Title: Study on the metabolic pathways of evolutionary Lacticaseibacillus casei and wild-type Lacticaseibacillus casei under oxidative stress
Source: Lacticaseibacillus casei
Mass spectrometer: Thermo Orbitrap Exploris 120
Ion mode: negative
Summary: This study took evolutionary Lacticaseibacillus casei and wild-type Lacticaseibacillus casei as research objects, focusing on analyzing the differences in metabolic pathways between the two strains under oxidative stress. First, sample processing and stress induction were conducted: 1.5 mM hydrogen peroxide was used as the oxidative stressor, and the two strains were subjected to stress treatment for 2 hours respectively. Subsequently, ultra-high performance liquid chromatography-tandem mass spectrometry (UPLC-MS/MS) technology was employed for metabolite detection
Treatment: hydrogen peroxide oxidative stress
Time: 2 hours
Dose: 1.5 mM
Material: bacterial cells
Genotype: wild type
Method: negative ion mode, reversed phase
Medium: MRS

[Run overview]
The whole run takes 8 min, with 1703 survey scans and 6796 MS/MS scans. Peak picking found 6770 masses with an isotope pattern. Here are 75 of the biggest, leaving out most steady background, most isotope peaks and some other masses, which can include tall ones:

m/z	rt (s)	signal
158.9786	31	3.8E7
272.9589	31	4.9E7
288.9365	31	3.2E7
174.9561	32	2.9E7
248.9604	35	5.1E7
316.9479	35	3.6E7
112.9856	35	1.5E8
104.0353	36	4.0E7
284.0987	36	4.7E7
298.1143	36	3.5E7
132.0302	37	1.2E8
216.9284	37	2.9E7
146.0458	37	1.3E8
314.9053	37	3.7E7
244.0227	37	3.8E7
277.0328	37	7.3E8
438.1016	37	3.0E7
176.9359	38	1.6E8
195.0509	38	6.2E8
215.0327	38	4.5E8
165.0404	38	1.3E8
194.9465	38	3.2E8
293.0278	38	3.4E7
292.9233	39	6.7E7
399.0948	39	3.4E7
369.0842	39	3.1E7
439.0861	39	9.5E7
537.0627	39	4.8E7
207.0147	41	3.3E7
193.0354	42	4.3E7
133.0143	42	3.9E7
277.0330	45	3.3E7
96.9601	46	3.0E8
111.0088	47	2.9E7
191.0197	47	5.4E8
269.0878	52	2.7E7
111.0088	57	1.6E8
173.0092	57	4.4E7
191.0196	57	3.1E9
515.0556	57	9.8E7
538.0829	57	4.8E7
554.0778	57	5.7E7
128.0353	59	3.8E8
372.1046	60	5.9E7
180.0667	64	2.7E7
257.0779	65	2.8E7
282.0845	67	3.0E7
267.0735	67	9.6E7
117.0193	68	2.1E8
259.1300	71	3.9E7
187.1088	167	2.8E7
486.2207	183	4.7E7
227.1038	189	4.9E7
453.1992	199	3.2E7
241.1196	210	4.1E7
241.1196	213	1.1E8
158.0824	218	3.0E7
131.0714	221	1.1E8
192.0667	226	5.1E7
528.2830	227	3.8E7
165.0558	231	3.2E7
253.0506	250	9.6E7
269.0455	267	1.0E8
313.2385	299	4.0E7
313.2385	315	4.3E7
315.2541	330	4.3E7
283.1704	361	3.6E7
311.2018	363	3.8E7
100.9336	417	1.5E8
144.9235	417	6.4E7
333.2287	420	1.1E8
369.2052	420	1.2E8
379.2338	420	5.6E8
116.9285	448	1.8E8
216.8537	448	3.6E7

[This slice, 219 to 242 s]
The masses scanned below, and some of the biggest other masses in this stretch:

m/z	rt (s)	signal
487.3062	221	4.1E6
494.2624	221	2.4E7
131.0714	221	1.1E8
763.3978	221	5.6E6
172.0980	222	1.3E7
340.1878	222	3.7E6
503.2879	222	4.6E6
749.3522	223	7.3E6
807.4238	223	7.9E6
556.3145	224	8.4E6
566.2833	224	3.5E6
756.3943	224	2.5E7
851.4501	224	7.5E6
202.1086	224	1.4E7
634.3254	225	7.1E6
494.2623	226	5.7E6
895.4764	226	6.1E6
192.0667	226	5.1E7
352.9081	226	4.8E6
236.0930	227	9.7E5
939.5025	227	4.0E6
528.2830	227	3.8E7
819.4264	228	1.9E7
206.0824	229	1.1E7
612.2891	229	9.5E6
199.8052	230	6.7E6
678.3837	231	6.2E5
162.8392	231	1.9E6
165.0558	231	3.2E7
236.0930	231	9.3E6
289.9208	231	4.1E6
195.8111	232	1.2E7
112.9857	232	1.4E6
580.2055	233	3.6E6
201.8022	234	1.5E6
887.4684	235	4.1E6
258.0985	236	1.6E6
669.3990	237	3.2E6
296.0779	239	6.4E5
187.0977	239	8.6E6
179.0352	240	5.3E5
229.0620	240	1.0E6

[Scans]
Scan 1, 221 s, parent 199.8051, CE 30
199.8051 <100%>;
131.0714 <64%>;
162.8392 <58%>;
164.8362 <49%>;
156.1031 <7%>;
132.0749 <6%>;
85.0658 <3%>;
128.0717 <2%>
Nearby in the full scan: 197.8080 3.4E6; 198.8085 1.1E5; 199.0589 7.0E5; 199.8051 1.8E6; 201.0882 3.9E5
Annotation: No annotation.

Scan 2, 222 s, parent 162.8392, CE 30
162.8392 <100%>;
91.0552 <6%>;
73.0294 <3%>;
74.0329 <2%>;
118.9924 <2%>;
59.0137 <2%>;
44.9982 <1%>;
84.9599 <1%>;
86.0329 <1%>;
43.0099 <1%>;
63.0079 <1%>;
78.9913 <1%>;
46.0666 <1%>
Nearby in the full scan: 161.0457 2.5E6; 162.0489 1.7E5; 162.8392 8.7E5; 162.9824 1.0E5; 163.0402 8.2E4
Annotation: No annotation.

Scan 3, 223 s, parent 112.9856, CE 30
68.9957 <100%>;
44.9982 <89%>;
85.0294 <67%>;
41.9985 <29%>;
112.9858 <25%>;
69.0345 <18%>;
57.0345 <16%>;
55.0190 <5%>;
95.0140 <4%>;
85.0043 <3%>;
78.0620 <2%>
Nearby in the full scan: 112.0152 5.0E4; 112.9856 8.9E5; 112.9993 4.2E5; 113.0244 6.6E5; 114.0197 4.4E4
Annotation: [M-H]- of C2HF3O2; best candidate, uncertain: Trifluoroacetic acid, O=C(O)C(F)(F)F. Much of the strong signal is not assigned to this ion. The spectrum may be mixed.

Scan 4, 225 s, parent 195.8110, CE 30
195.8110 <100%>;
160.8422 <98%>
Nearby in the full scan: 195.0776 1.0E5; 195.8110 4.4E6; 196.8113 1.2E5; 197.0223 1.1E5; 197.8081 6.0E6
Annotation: Likely inorganic or metal-containing ion. This scan alone may not settle the call. Estimated probability 0.77.

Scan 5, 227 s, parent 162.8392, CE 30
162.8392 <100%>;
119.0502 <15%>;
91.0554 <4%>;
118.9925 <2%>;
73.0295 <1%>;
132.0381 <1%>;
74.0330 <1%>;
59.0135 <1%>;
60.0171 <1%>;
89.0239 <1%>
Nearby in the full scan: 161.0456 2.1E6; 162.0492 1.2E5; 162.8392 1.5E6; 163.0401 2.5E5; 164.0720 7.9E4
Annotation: Unknown.

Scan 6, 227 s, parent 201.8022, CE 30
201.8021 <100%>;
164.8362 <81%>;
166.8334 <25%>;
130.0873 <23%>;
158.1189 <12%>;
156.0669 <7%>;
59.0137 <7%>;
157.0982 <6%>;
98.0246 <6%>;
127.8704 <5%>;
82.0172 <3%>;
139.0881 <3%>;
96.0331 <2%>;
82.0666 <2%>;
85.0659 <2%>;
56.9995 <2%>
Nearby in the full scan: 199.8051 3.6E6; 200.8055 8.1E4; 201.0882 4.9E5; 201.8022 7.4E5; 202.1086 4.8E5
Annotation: Likely inorganic or metal-containing ion. Estimated probability 0.80. The spectrum may be mixed.

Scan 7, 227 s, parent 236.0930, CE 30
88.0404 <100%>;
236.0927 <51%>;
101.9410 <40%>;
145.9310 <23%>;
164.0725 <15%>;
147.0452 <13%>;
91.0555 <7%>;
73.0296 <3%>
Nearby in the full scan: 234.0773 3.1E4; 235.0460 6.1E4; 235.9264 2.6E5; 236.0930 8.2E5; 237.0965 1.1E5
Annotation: [M-H]- of C12H15NO4; probably N-lactoyl-phenylalanine, CC(O)C(=O)NC(Cc1ccccc1)C(=O)O or a near isomer. Estimated probability 0.75. Likely class: Carboxylic acids and derivatives.
Peaks:
- 88.0404 = C3H6NO2-
- 91.0555 = C7H7-
- 147.0452 = C9H7O2- loss of C3H7NO2
- 164.0725 = C9H10NO2- loss of C3H4O2
- 236.0927 = C12H14NO4- (precursor)
Chance of each structure for C12H15NO4 [M-H]-:
- N-lactoyl-phenylalanine, CC(O)C(=O)NC(Cc1ccccc1)C(=O)O: 0.49
- 1-carboxyethylphenylalanine, CC(NC(Cc1ccccc1)C(=O)O)C(=O)O: 0.11
- 2-[(2-methoxyacetyl)amino]-3-phenylpropanoic acid, COCC(=O)NC(Cc1ccccc1)C(=O)O: 0.03
- other: 0.37

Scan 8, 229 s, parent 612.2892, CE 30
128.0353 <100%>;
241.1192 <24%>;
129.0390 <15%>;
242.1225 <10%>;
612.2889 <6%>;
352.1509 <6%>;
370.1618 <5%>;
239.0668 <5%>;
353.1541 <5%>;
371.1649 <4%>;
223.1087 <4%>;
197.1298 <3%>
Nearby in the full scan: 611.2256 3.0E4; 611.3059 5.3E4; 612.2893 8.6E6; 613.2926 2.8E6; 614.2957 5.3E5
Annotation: C27H42N5O11-; most likely C27H43N5O11 as [M-H]-. No structure assigned. Estimated probability 0.89. Likely class: Polypeptides.
Peaks:
- 128.0353 = C5H6NO3-
- 223.1087 = C11H15N2O3-
- 239.0668 = C10H11N2O5-
- 241.1192 = C11H17N2O4-
- 352.1509 = C16H22N3O6-
- 370.1618 = C16H24N3O7-
- 612.2889 = C27H42N5O11- (precursor)

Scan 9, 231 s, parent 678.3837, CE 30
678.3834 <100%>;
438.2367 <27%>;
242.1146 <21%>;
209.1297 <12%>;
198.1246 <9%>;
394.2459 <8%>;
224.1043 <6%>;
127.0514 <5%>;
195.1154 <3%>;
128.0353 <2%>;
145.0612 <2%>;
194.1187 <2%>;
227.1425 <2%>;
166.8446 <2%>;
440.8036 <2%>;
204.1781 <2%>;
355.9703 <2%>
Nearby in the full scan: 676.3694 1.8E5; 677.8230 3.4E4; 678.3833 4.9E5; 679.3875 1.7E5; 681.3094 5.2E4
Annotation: Ion formula probably C32H52N7O9-. Estimated probability 0.64.
Peaks:
- 127.0514 = C5H7N2O2-
- 128.0353 = C5H6NO3-
- 145.0612 = C5H9N2O3-
- 194.1187 = C11H16NO2-
- 198.1246 = C9H16N3O2-
- 209.1297 = C11H17N2O2-
- 224.1043 = C10H14N3O3-
- 242.1146 = C10H16N3O4-
- 438.2367 = C20H32N5O6-
- 678.3834 = C32H52N7O9- (precursor)
Chance of each structure for C32H53N7O9 [M-H]-:
- CCCCC=CCCCCCCCC(=O)NC(CC(N)=O)C(=O)NC(CC(N)=O)C(=O)N1CCCC1C(=O)NC(CCC(N)=O)C(=O)O (in silico): 0.10
- other: 0.90

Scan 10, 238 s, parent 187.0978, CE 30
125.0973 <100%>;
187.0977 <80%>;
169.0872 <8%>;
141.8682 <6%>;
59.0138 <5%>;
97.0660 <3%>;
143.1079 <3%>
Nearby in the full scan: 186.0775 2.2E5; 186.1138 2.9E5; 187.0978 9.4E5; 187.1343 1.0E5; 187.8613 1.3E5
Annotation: Ion formula C9H15O4-; adduct and structure open. This scan alone may not settle the call. Estimated probability 0.91.
Peaks:
- 59.0138 = C2H3O2-
- 125.0973 = C8H13O- loss of CH2O3
- 169.0872 = C9H13O3- loss of H2O
- 187.0977 = C9H15O4- (precursor)
Chance of each structure for C9H16O4 [M-H]-:
- Azelaic acid, O=C(O)CCCCCCCC(=O)O: 0.19
- other: 0.81

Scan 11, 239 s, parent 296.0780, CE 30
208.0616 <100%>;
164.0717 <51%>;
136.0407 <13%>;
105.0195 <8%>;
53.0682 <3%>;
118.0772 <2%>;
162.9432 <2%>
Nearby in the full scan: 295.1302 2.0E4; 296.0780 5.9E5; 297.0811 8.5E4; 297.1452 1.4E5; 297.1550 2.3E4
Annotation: C13H14NO7-; most likely C13H15NO7 as [M-H]-. No structure assigned. Estimated probability 1.00. Likely class: Carboxylic acids and derivatives.
Peaks:
- 105.0195 = C3H5O4-
- 136.0407 = C7H6NO2-
- 164.0717 = C9H10NO2-
- 208.0616 = C10H10NO4- loss of C3H4O3

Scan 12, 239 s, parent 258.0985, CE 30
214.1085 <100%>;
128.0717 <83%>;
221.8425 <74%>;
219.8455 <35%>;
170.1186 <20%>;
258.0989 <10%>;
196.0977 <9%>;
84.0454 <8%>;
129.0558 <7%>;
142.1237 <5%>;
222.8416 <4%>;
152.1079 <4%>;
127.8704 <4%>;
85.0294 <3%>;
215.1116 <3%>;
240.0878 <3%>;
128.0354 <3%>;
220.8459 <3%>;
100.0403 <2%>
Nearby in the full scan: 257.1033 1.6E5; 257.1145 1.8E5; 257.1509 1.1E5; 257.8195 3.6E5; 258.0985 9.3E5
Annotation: Ion formula C11H16NO6-; adduct and structure open. Estimated probability 1.00. Likely class: Carboxylic acids and derivatives.
Peaks:
- 84.0454 = C4H6NO-
- 128.0717 = C6H10NO2-
- 129.0558 = C6H9O3-
- 142.1237 = C8H16NO-
- 170.1186 = C9H16NO2- loss of C2O4
- 196.0977 = C10H14NO3- loss of CH2O3
- 214.1085 = C10H16NO4- loss of CO2
- 258.0989 = C11H16NO6- (precursor)

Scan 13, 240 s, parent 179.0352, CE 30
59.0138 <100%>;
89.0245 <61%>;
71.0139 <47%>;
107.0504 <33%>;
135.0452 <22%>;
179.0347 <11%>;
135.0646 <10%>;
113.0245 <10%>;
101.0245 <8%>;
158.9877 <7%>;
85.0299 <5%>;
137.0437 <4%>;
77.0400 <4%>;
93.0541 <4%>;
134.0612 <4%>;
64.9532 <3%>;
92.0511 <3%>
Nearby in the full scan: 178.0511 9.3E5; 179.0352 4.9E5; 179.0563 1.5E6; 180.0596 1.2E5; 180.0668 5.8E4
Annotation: Ion formula C9H7O4-; adduct and structure open. Estimated probability 1.00.
Peaks:
- 59.0138 = C2H3O2-
- 71.0139 = C3H3O2-
- 107.0504 = C7H7O- loss of C2O3
- 113.0245 = C5H5O3- loss of C4H2O
- 135.0452 = C8H7O2- loss of CO2
- 179.0347 = C9H7O4- (precursor)

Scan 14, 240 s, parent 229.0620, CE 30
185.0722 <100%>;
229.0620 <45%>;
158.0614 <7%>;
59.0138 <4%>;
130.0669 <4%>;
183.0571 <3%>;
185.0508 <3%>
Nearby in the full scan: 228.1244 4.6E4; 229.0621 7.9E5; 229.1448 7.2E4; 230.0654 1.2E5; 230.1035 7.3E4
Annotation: C12H9N2O3-; most likely C12H10N2O3 as [M-H]-. No structure assigned. Estimated probability 0.98.
Peaks:
- 59.0138 = C2H3O2-
- 130.0669 = C9H8N- loss of C3HNO3
- 158.0614 = C10H8NO- loss of C2HNO2
- 185.0722 = C11H9N2O- loss of CO2
- 229.0620 = C12H9N2O3- (precursor)
Chance of each structure for C12H10N2O3 [M-H]-:
- O=C1NC(C(=O)O)Cc2c[nH]c3cccc1c23: 0.25
- O=C1NC(C(=O)O)Cc2c1[nH]c1ccccc21: 0.21
- other: 0.54

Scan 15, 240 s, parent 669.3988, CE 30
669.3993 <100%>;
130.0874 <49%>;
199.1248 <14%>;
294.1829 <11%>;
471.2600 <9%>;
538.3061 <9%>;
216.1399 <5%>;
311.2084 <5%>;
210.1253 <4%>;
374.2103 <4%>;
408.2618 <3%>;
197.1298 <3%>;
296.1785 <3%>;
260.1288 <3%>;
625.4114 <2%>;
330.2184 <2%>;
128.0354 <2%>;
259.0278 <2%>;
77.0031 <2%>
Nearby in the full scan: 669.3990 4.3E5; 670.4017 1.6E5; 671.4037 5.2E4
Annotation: C35H53N6O7-; most likely C35H54N6O7 as [M-H]-. No structure assigned. Estimated probability 0.97. Likely class: Polypeptides.
Peaks:
- 130.0874 = C6H12NO2-
- 197.1298 = C10H17N2O2-
- 199.1248 = C13H15N2-
- 210.1253 = C10H16N3O2-
- 216.1399 = C14H18NO-
- 260.1288 = C15H18NO3-
- 294.1829 = C15H24N3O3-
- 330.2184 = C19H28N3O2-
- 408.2618 = C20H34N5O4-
- 471.2600 = C25H35N4O5-
- 669.3993 = C35H53N6O7- (precursor)
Chance of each structure for C35H54N6O7 [M-H]-:
- CC(C)CC(NC(=O)C(Cc1ccccc1)NC(=O)C1CCCN1C(=O)C1CCCN1C(=O)C(NC(=O)C(N)C(C)C)C(C)C)C(=O)O: 0.13
- CCC(C)C(NC(=O)C(Cc1ccccc1)NC(=O)C1CCCN1C(=O)C1CCCN1C(=O)C(NC(=O)C(N)C(C)C)C(C)C)C(=O)O (in silico): 0.03
- other: 0.84

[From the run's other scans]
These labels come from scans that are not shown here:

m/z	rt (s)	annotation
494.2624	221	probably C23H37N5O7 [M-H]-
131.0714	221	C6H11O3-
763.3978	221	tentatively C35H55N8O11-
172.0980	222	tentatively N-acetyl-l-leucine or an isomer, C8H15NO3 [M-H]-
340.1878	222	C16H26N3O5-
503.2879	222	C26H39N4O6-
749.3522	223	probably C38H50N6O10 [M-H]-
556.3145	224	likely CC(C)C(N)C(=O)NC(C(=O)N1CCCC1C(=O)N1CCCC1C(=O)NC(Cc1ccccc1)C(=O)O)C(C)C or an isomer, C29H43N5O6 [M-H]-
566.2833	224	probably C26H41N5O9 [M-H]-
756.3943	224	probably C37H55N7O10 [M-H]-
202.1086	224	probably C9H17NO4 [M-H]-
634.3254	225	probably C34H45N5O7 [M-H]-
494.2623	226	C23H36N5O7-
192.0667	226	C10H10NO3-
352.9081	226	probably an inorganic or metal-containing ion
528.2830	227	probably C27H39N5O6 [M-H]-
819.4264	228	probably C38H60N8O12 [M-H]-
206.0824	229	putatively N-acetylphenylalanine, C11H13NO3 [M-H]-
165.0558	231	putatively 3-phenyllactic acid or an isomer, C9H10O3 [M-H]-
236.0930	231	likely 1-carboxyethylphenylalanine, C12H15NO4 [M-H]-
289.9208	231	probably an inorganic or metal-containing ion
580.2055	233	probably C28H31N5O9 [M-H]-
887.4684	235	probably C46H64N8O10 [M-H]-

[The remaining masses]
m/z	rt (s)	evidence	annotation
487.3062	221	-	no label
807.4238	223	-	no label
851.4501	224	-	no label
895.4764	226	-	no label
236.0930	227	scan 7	likely N-lactoyl-phenylalanine or an isomer, C12H15NO4 [M-H]-
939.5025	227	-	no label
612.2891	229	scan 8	probably C27H43N5O11 [M-H]-
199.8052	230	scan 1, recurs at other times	no label (perhaps background, or a peak's tail)
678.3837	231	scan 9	tentatively C32H52N7O9-
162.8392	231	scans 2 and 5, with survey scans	probably an isotope peak of 160.8421
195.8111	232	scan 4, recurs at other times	probably an inorganic or metal-containing ion (perhaps background, or a peak's tail)
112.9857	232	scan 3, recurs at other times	tentatively Trifluoroacetic acid, C2HF3O2 [M-H]- (the spectrum may be mixed), usually a lab contaminant (perhaps background, or a peak's tail)
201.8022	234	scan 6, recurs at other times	probably an inorganic or metal-containing ion (perhaps background, or a peak's tail)
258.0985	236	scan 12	C11H16NO6-
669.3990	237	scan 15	probably C35H54N6O7 [M-H]-
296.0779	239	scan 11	probably C13H15NO7 [M-H]-
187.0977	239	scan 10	probably C9H15O4-
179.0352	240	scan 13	C9H7O4-
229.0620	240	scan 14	probably C12H10N2O3 [M-H]-